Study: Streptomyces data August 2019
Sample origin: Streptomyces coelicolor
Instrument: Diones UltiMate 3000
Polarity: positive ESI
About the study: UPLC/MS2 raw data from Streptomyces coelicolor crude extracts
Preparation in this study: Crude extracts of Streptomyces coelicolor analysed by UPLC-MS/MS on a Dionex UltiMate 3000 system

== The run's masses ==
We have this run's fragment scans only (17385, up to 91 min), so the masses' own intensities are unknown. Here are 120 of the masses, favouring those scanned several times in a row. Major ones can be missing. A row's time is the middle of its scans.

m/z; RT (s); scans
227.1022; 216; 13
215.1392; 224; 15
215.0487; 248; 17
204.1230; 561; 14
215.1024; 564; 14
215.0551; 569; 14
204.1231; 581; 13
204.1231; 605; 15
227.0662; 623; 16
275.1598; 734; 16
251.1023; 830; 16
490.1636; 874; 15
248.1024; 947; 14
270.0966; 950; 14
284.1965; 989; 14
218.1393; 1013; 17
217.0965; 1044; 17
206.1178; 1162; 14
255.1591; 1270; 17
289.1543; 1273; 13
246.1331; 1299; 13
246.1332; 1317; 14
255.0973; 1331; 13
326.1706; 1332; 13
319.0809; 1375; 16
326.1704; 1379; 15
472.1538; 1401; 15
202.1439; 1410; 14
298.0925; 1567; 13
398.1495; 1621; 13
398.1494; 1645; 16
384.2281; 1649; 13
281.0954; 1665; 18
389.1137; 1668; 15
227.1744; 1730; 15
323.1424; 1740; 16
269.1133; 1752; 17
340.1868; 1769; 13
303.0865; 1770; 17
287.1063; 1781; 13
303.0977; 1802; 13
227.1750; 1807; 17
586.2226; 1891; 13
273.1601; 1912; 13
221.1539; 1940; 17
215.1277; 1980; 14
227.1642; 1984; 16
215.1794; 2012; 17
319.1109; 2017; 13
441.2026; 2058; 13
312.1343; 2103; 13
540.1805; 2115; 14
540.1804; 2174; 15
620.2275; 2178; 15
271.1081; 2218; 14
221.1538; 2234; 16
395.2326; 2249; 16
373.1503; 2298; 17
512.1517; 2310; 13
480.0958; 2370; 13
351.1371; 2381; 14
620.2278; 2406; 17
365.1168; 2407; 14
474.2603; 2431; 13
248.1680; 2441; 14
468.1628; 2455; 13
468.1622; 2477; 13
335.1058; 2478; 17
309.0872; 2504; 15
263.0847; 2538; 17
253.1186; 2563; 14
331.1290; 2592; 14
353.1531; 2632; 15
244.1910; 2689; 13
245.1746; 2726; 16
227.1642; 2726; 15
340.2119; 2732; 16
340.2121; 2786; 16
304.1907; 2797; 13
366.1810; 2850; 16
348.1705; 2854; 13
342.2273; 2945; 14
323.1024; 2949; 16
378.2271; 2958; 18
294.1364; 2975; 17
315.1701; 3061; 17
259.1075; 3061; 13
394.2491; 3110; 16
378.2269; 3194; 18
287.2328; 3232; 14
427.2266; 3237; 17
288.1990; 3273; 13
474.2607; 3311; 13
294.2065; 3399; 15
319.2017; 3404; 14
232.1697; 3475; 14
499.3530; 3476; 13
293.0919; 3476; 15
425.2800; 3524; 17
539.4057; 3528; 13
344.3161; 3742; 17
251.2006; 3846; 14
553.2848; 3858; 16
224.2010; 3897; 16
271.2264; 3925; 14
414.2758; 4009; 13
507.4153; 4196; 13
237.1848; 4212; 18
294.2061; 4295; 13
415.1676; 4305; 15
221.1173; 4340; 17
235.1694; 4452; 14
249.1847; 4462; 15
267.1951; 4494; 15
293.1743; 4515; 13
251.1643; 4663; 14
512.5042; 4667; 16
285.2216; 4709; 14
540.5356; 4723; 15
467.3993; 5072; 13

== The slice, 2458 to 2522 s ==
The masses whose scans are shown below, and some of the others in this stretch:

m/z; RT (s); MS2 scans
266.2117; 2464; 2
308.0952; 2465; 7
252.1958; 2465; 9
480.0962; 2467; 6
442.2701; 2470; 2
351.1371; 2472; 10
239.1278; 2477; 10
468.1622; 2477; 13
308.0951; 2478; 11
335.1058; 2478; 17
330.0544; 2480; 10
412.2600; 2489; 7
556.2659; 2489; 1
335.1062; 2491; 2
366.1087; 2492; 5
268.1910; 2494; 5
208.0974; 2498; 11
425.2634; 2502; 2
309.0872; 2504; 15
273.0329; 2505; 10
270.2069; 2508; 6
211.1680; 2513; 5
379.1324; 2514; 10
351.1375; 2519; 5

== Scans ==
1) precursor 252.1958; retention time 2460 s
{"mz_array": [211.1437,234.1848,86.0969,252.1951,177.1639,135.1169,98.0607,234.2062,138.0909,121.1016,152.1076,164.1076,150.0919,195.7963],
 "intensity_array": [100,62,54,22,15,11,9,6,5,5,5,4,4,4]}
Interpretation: Best ion formula, uncertain: C15H26NO2+.
Assigned peaks:
86.0969 C5H12N+
98.0607 C5H8NO+
121.1016 C9H13+
135.1169 C10H15+
138.0909 C8H12NO+
150.0919 C9H12NO+
152.1076 C9H14NO+
164.1076 C10H14NO+ loss of C5H12O
177.1639 C13H21+ loss of C2H5NO2
234.1848 C15H24NO+ loss of H2O
252.1951 C15H26NO2+ (precursor)

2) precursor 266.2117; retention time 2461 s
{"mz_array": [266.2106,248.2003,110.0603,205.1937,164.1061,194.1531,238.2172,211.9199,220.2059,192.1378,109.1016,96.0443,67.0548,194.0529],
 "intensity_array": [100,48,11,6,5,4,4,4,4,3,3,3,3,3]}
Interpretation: Ion C16H28NO2+, likely [M+H]+ of C16H27NO2; structure open.
Assigned peaks:
67.0548 C5H7+
96.0443 C5H6NO+
109.1016 C8H13+
110.0603 C6H8NO+
164.1061 C10H14NO+
192.1378 C12H18NO+ loss of C4H10O
194.1531 C12H20NO+ loss of C4H8O
205.1937 C15H25+ loss of CH3NO2
220.2059 C15H26N+ loss of CH2O2
238.2172 C15H28NO+ loss of CO
248.2003 C16H26NO+ loss of H2O
266.2106 C16H28NO2+ (precursor)

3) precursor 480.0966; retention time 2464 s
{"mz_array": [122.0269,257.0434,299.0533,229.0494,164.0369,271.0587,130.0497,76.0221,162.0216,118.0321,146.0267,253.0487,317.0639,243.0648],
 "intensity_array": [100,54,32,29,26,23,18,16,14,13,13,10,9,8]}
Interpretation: Ion C21H22NO10S+, likely [M+H]+ of C21H21NO10S; structure open. Class: Carboxylic acids and derivatives.
Assigned peaks:
76.0221 C2H6NS+
118.0321 C4H8NOS+
122.0269 C3H8NO2S+
130.0497 C5H8NO3+
146.0267 C5H8NO2S+
162.0216 C5H8NO3S+
164.0369 C5H10NO3S+
229.0494 C13H9O4+
243.0648 C14H11O4+
253.0487 C15H9O4+

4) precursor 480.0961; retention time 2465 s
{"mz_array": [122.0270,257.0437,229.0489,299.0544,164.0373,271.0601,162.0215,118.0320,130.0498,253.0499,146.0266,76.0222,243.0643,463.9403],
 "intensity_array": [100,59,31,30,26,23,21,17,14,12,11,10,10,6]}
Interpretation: Ion C21H22NO10S+, likely [M+H]+ of C21H21NO10S; structure open. Class: Carboxylic acids and derivatives.
Assigned peaks:
76.0222 C2H6NS+
118.0320 C4H8NOS+
122.0270 C3H8NO2S+
130.0498 C5H8NO3+
146.0266 C5H8NO2S+
162.0215 C5H8NO3S+
164.0373 C5H10NO3S+
229.0489 C13H9O4+
243.0643 C14H11O4+
253.0499 C15H9O4+
271.0601 C15H11O5+

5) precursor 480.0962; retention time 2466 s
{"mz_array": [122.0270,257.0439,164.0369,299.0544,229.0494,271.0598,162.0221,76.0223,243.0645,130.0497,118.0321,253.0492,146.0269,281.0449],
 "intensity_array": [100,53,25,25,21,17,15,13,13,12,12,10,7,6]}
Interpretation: Ion C21H22NO10S+, likely [M+H]+ of C21H21NO10S; structure open. Class: Carboxylic acids and derivatives.
Assigned peaks:
76.0223 C2H6NS+
118.0321 C4H8NOS+
122.0270 C3H8NO2S+
130.0497 C5H8NO3+
146.0269 C5H8NO2S+
162.0221 C5H8NO3S+
164.0369 C5H10NO3S+
229.0494 C13H9O4+
243.0645 C14H11O4+
253.0492 C15H9O4+
257.0439 C14H9O5+
271.0598 C15H11O5+

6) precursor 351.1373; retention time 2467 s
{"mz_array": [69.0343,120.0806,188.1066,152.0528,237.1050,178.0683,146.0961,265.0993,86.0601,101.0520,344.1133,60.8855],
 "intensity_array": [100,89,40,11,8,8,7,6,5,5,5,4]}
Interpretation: Ion C17H23N2O4S+, likely [M+H]+ of C17H22N2O4S; structure open. Class: Carboxylic acids and derivatives.
Assigned peaks:
69.0343 C4H5O+
86.0601 C4H8NO+
120.0806 C8H10N+
146.0961 C10H12N+
152.0528 C8H10NS+
178.0683 C10H12NS+
188.1066 C12H14NO+
237.1050 C12H17N2OS+
265.0993 C13H17N2O2S+ loss of C4H6O2

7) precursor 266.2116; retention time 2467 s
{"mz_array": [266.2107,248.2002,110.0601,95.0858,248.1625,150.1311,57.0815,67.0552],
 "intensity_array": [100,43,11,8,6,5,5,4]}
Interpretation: The ion is C16H28NO2+.
Assigned peaks:
67.0552 C5H7+
95.0858 C7H11+
110.0601 C6H8NO+
248.2002 C16H26NO+ loss of H2O
266.2107 C16H28NO2+ (precursor)
Ranked candidates for C16H27NO2 [M+H]+:
CC1CC23C4CCCN2CCCC3C(CC4O)C1O: 0.10
CC1CC2C(O)C(O)C3CCCN4CCCC2C34C1: 0.08
CC1CC(O)C23CCCN4CCCC42CCC3C1O: 0.07
none of these: 0.75

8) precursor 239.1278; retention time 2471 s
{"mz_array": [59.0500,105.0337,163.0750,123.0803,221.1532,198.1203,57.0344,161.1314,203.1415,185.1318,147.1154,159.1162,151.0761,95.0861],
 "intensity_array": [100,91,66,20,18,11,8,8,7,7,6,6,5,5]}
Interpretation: Ion C13H19O4+, likely [M+H]+ of C13H18O4; structure open.
Assigned peaks:
57.0344 C3H5O+
59.0500 C3H7O+
95.0861 C7H11+
105.0337 C7H5O+
123.0803 C8H11O+
147.1154 C11H15+ loss of C2H4O4
151.0761 C9H11O2+ loss of C4H8O2
159.1162 C12H15+ loss of CH4O4
161.1314 C12H17+ loss of CH2O4
163.0750 C10H11O2+ loss of C3H8O2
Ranked candidates for C13H18O4 [M+H]+:
2-[2-(2-methoxyethoxy)ethoxy]-1-phenylethanone, COCCOCCOCC(=O)c1ccccc1: 0.14
1-(2-hydroxypropoxy)propan-2-yl benzoate, CC(O)COCC(C)OC(=O)c1ccccc1: 0.09
none of these: 0.77

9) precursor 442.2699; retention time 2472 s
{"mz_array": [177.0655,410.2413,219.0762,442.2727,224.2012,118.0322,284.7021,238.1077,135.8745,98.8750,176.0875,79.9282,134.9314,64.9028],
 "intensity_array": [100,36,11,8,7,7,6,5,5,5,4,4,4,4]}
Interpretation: Neutral losses: CH4O to 410.2413. Tentative formulas, best first: C25H36N3O4+ 0.17. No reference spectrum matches.

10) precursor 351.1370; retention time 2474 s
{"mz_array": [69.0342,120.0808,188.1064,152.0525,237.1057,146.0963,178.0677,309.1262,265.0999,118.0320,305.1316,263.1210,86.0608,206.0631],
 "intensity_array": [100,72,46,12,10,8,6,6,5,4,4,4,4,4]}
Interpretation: Ion C17H23N2O4S+, likely [M+H]+ of C17H22N2O4S; structure open. Class: Carboxylic acids and derivatives.
Assigned peaks:
69.0342 C4H5O+
118.0320 C4H8NOS+
120.0808 C8H10N+
146.0963 C10H12N+
152.0525 C8H10NS+
178.0677 C10H12NS+
188.1064 C12H14NO+
237.1057 C12H17N2OS+
265.0999 C13H17N2O2S+ loss of C4H6O2
305.1316 C16H21N2O2S+ loss of CH2O2
309.1262 C15H21N2O3S+ loss of C2H2O

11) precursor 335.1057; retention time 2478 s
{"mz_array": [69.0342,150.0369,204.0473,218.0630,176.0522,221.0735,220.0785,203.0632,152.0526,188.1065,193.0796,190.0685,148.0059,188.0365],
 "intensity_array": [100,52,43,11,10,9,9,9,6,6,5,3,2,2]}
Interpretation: The ion is C16H19N2O4S+.
Assigned peaks:
69.0342 C4H5O+
150.0369 C8H8NS+
152.0526 C8H10NS+
176.0522 C10H10NS+
188.1065 C12H14NO+
193.0796 C10H13N2S+
203.0632 C11H11N2S+
204.0473 C11H10NOS+
218.0630 C12H12NOS+
220.0785 C12H14NOS+
221.0735 C11H13N2OS+

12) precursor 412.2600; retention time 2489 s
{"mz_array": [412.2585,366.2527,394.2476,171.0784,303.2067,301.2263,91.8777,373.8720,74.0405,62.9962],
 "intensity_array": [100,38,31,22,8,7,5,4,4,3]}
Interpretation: Formula C24H33N3O3 ([M+H]+), rings plus double bonds: 10. No structure assigned.
Assigned peaks:
301.2263 C19H29N2O+
303.2067 C18H27N2O2+
366.2527 C23H32N3O+ loss of CH2O2
394.2476 C24H32N3O2+ loss of H2O
412.2585 C24H34N3O3+ (precursor)

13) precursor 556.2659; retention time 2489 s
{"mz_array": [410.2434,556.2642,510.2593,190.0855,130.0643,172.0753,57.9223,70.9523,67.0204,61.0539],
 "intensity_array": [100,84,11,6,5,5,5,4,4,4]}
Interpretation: Neutral losses: CH2O2 to 510.2593. Tentative formulas, best first: C29H38N3O8+ 0.24; C29H43KNO7+ 0.10. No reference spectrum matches.

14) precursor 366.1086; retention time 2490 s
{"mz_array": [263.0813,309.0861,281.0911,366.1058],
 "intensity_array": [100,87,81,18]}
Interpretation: Ion C19H16N3O5+, likely [M+H]+ of C19H15N3O5; structure open.
Assigned peaks:
263.0813 C16H11N2O2+
281.0911 C16H13N2O3+ loss of C3H3NO2
309.0861 C17H13N2O4+ loss of C2H3NO
366.1058 C19H16N3O5+ (precursor)
Ranked candidates for C19H15N3O5 [M+H]+:
O=C(O)CNC(=O)c1cc2c([nH]c3ccccc32)c(-c2ccc(CO)o2)n1 (in silico): 0.18
none of these: 0.82

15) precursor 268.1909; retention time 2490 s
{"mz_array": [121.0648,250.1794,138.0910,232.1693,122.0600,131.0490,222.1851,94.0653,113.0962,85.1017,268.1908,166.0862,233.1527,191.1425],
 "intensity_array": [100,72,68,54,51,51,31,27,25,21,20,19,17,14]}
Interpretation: The ion is C15H26NO3+.
Assigned peaks:
85.1017 C6H13+
94.0653 C6H8N+
113.0962 C7H13O+
121.0648 C8H9O+
122.0600 C7H8NO+
131.0490 C9H7O+
138.0910 C8H12NO+
166.0862 C9H12NO2+
191.1425 C13H19O+ loss of C2H7NO2
222.1851 C14H24NO+ loss of CH2O2
232.1693 C15H22NO+ loss of 2 H2O
233.1527 C15H21O2+ loss of H2O + NH3
250.1794 C15H24NO2+ loss of H2O
268.1908 C15H26NO3+ (precursor)

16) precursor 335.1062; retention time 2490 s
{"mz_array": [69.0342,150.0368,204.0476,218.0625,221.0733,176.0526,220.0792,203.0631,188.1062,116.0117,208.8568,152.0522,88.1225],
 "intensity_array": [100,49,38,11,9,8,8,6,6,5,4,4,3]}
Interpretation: The ion is C16H19N2O4S+.
Assigned peaks:
69.0342 C4H5O+
150.0368 C8H8NS+
176.0526 C10H10NS+
188.1062 C12H14NO+
203.0631 C11H11N2S+
204.0476 C11H10NOS+
218.0625 C12H12NOS+
220.0792 C12H14NOS+
221.0733 C11H13N2OS+

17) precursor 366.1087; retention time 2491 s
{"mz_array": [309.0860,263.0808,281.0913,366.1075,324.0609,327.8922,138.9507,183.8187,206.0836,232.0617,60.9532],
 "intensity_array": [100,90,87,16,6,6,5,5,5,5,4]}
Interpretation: Ion C19H16N3O5+, likely [M+H]+ of C19H15N3O5; structure open.
Assigned peaks:
232.0617 C12H10NO4+
263.0808 C16H11N2O2+
281.0913 C16H13N2O3+ loss of C3H3NO2
309.0860 C17H13N2O4+ loss of C2H3NO
324.0609 C16H10N3O5+ loss of C3H6
366.1075 C19H16N3O5+ (precursor)
Ranked candidates for C19H15N3O5 [M+H]+:
O=C(O)CNC(=O)c1cc2c([nH]c3ccccc32)c(-c2ccc(CO)o2)n1 (in silico): 0.18
none of these: 0.82

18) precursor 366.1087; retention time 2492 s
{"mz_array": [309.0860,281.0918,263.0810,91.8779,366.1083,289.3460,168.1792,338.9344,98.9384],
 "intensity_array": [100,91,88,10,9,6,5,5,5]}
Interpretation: Ion C19H16N3O5+, likely [M+H]+ of C19H15N3O5; structure open.
Assigned peaks:
263.0810 C16H11N2O2+
281.0918 C16H13N2O3+ loss of C3H3NO2
309.0860 C17H13N2O4+ loss of C2H3NO
366.1083 C19H16N3O5+ (precursor)
Ranked candidates for C19H15N3O5 [M+H]+:
O=C(O)CNC(=O)c1cc2c([nH]c3ccccc32)c(-c2ccc(CO)o2)n1 (in silico): 0.18
none of these: 0.82

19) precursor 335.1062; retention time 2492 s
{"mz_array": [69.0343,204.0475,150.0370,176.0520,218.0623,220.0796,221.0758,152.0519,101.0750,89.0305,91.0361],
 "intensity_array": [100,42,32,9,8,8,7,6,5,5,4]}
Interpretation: The ion is C16H19N2O4S+.
Assigned peaks:
69.0343 C4H5O+
150.0370 C8H8NS+
152.0519 C8H10NS+
176.0520 C10H10NS+
204.0475 C11H10NOS+
218.0623 C12H12NOS+
220.0796 C12H14NOS+
221.0758 C11H13N2OS+

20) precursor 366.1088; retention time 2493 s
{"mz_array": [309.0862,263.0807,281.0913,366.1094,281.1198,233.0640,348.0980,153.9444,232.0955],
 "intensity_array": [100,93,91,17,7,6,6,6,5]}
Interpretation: Ion C19H16N3O5+, likely [M+H]+ of C19H15N3O5; structure open.
Assigned peaks:
263.0807 C16H11N2O2+
281.0913 C16H13N2O3+ loss of C3H3NO2
309.0862 C17H13N2O4+ loss of C2H3NO
348.0980 C19H14N3O4+ loss of H2O
366.1094 C19H16N3O5+ (precursor)
Ranked candidates for C19H15N3O5 [M+H]+:
O=C(O)CNC(=O)c1cc2c([nH]c3ccccc32)c(-c2ccc(CO)o2)n1 (in silico): 0.18
none of these: 0.82

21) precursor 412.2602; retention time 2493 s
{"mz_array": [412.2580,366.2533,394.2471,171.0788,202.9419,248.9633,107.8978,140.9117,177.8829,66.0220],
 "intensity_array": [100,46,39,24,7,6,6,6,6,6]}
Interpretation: Neutral losses: H2O to 394.2471, CH2O2 to 366.2533. Tentative formulas, best first: C24H34N3O3+ 0.84; C22H39NO4P+ 0.09. If right, neutral C24H33N3O3, [M+H]+. Assuming C24H34N3O3+: fragment formulas: 394.2471 C24H32N3O2+, 366.2533 C23H32N3O+. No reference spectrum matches.

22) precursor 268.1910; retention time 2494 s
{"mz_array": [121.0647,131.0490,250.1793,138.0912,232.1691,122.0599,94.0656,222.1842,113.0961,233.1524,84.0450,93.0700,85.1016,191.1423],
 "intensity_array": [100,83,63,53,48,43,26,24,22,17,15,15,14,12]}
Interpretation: The ion is C15H26NO3+.
Assigned peaks:
84.0450 C4H6NO+
85.1016 C6H13+
93.0700 C7H9+
94.0656 C6H8N+
113.0961 C7H13O+
121.0647 C8H9O+
122.0599 C7H8NO+
131.0490 C9H7O+
138.0912 C8H12NO+
191.1423 C13H19O+ loss of C2H7NO2
222.1842 C14H24NO+ loss of CH2O2
232.1691 C15H22NO+ loss of 2 H2O
233.1524 C15H21O2+ loss of H2O + NH3
250.1793 C15H24NO2+ loss of H2O

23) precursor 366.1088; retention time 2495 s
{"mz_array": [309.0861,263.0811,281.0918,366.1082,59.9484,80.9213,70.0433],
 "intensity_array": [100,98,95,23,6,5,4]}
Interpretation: Ion C19H16N3O5+, likely [M+H]+ of C19H15N3O5; structure open.
Assigned peaks:
263.0811 C16H11N2O2+
281.0918 C16H13N2O3+ loss of C3H3NO2
309.0861 C17H13N2O4+ loss of C2H3NO
366.1082 C19H16N3O5+ (precursor)
Ranked candidates for C19H15N3O5 [M+H]+:
O=C(O)CNC(=O)c1cc2c([nH]c3ccccc32)c(-c2ccc(CO)o2)n1 (in silico): 0.18
none of these: 0.82

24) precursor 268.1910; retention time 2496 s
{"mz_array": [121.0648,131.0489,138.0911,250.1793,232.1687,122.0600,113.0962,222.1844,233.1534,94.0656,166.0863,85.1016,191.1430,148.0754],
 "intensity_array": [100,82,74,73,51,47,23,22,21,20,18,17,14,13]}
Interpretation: The ion is C15H26NO3+.
Assigned peaks:
85.1016 C6H13+
94.0656 C6H8N+
113.0962 C7H13O+
121.0648 C8H9O+
122.0600 C7H8NO+
131.0489 C9H7O+
138.0911 C8H12NO+
166.0863 C9H12NO2+
191.1430 C13H19O+ loss of C2H7NO2
222.1844 C14H24NO+ loss of CH2O2
232.1687 C15H22NO+ loss of 2 H2O
233.1534 C15H21O2+ loss of H2O + NH3
250.1793 C15H24NO2+ loss of H2O

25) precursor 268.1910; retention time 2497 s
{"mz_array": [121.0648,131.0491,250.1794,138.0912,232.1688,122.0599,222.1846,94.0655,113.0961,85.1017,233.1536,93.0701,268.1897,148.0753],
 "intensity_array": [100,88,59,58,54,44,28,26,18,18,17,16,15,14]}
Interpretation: The ion is C15H26NO3+.
Assigned peaks:
85.1017 C6H13+
93.0701 C7H9+
94.0655 C6H8N+
113.0961 C7H13O+
121.0648 C8H9O+
122.0599 C7H8NO+
131.0491 C9H7O+
138.0912 C8H12NO+
222.1846 C14H24NO+ loss of CH2O2
232.1688 C15H22NO+ loss of 2 H2O
233.1536 C15H21O2+ loss of H2O + NH3
250.1794 C15H24NO2+ loss of H2O
268.1897 C15H26NO3+ (precursor)

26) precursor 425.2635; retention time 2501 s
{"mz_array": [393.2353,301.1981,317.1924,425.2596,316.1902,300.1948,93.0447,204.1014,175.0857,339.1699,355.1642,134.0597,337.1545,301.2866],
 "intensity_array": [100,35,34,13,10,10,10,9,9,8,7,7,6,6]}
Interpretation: The ion is C25H34N3O3+. What was isolated is the M+1 isotope of that ion.

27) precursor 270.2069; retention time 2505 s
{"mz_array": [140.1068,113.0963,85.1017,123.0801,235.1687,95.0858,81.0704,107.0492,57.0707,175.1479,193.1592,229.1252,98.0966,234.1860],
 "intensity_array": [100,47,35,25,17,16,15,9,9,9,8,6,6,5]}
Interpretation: Ion C15H28NO3+, likely [M+H]+ of C15H27NO3; structure open.
Assigned peaks:
57.0707 C4H9+
81.0704 C6H9+
85.1017 C6H13+
95.0858 C7H11+
98.0966 C6H12N+
107.0492 C7H7O+
113.0963 C7H13O+
123.0801 C8H11O+
140.1068 C8H14NO+
175.1479 C13H19+
193.1592 C13H21O+ loss of C2H7NO2
234.1860 C15H24NO+ loss of 2 H2O
235.1687 C15H23O2+ loss of H2O + NH3

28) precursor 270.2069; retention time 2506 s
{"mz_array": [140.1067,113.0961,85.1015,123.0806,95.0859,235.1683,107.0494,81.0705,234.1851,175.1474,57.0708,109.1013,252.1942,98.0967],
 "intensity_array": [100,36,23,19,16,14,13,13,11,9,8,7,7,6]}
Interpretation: Ion C15H28NO3+, likely [M+H]+ of C15H27NO3; structure open.
Assigned peaks:
57.0708 C4H9+
81.0705 C6H9+
85.1015 C6H13+
95.0859 C7H11+
98.0967 C6H12N+
107.0494 C7H7O+
109.1013 C8H13+
113.0961 C7H13O+
123.0806 C8H11O+
140.1067 C8H14NO+
175.1474 C13H19+
234.1851 C15H24NO+ loss of 2 H2O
235.1683 C15H23O2+ loss of H2O + NH3
252.1942 C15H26NO2+ loss of H2O

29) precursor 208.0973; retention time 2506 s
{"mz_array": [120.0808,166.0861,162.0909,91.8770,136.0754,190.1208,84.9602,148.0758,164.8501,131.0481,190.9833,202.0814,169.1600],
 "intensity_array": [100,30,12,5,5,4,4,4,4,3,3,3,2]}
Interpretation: Neutral formula C11H13NO3 ([M+H]+); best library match N-acetylphenylalanine, SMILES O=C(C)NC(Cc1ccccc1)C(=O)O. Isomers are not excluded. Belongs to Organic acids and derivatives > Carboxylic acids and derivatives.
Assigned peaks:
120.0808 C8H10N+ phenylalanine immonium
131.0481 C9H7O+ loss of C2H7NO2
162.0909 C10H12NO+ loss of CH2O2
166.0861 C9H12NO2+ loss of C2H2O

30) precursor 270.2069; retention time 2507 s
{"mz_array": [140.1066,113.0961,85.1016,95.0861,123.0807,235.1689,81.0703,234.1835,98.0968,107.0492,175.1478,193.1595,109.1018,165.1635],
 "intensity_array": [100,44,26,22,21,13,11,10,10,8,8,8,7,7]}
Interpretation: Ion C15H28NO3+, likely [M+H]+ of C15H27NO3; structure open.
Assigned peaks:
81.0703 C6H9+
85.1016 C6H13+
95.0861 C7H11+
98.0968 C6H12N+
107.0492 C7H7O+
109.1018 C8H13+
113.0961 C7H13O+
123.0807 C8H11O+
140.1066 C8H14NO+
165.1635 C12H21+
175.1478 C13H19+
193.1595 C13H21O+ loss of C2H7NO2
234.1835 C15H24NO+ loss of 2 H2O
235.1689 C15H23O2+ loss of H2O + NH3

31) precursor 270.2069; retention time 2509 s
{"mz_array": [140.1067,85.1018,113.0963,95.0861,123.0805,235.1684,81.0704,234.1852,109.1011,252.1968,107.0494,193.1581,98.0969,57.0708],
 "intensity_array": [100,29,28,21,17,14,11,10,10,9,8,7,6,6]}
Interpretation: Ion C15H28NO3+, likely [M+H]+ of C15H27NO3; structure open.
Assigned peaks:
57.0708 C4H9+
81.0704 C6H9+
85.1018 C6H13+
95.0861 C7H11+
98.0969 C6H12N+
107.0494 C7H7O+
109.1011 C8H13+
113.0963 C7H13O+
123.0805 C8H11O+
140.1067 C8H14NO+
193.1581 C13H21O+ loss of C2H7NO2
234.1852 C15H24NO+ loss of 2 H2O
235.1684 C15H23O2+ loss of H2O + NH3
252.1968 C15H26NO2+ loss of H2O

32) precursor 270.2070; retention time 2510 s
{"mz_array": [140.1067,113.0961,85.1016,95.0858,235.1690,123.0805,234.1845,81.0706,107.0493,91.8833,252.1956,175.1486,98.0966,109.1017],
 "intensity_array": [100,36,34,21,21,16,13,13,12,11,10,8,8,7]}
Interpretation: Ion C15H28NO3+, likely [M+H]+ of C15H27NO3; structure open.
Assigned peaks:
81.0706 C6H9+
85.1016 C6H13+
95.0858 C7H11+
98.0966 C6H12N+
107.0493 C7H7O+
109.1017 C8H13+
113.0961 C7H13O+
123.0805 C8H11O+
140.1067 C8H14NO+
175.1486 C13H19+
234.1845 C15H24NO+ loss of 2 H2O
235.1690 C15H23O2+ loss of H2O + NH3
252.1956 C15H26NO2+ loss of H2O

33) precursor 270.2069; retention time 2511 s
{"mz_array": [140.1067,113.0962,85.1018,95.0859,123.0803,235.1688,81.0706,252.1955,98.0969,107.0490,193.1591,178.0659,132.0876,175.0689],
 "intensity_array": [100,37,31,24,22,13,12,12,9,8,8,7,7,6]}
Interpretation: Ion C15H28NO3+, likely [M+H]+ of C15H27NO3; structure open.
Assigned peaks:
81.0706 C6H9+
85.1018 C6H13+
95.0859 C7H11+
98.0969 C6H12N+
107.0490 C7H7O+
113.0962 C7H13O+
123.0803 C8H11O+
140.1067 C8H14NO+
193.1591 C13H21O+ loss of C2H7NO2
235.1688 C15H23O2+ loss of H2O + NH3
252.1955 C15H26NO2+ loss of H2O

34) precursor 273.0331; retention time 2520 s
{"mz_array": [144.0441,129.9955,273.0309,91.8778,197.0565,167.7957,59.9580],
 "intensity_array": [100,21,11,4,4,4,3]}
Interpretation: Tentatively Indolokine A5, O=C(O)c1csc(C(=O)c2c[nH]c3ccccc23)n1 or a related isomer (C13H8N2O3S, [M+H]+). Class: Indoles and derivatives.
Assigned peaks:
129.9955 C4H4NO2S+
144.0441 C9H6NO+
273.0309 C13H9N2O3S+ (precursor)
Ranked candidates for C13H8N2O3S [M+H]+:
Indolokine A5, O=C(O)c1csc(C(=O)c2c[nH]c3ccccc23)n1: 0.46
none of these: 0.54

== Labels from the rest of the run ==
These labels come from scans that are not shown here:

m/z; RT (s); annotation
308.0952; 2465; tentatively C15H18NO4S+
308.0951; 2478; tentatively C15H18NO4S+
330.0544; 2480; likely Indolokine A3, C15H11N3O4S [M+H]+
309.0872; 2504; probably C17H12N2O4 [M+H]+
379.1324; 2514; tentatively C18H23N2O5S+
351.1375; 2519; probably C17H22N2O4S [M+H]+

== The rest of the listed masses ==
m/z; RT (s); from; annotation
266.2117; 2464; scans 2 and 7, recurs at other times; probably C16H27NO2 [M+H]+ (perhaps background, or a peak's tail)
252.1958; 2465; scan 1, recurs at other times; tentatively C15H26NO2+ (perhaps background, or a peak's tail)
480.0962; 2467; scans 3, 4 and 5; probably C21H21NO10S [M+H]+
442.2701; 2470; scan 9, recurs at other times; unlabelled (perhaps background, or a peak's tail)
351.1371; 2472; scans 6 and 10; probably C17H22N2O4S [M+H]+
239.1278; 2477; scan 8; probably C13H18O4 [M+H]+
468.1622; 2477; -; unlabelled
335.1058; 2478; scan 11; C16H19N2O4S+
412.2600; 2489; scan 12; probably C24H33N3O3 [M+H]+
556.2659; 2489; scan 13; unlabelled
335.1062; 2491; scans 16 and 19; C16H19N2O4S+
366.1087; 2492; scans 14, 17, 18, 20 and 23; probably C19H15N3O5 [M+H]+
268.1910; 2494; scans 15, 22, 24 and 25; C15H26NO3+
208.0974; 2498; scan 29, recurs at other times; putatively N-acetylphenylalanine, C11H13NO3 [M+H]+ (perhaps background, or a peak's tail)
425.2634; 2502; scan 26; perhaps an isotope peak of C25H34N3O3+
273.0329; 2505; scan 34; tentatively Indolokine A5 or an isomer, C13H8N2O3S [M+H]+
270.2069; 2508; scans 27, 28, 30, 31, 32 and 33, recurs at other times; probably C15H27NO3 [M+H]+ (perhaps background, or a peak's tail)
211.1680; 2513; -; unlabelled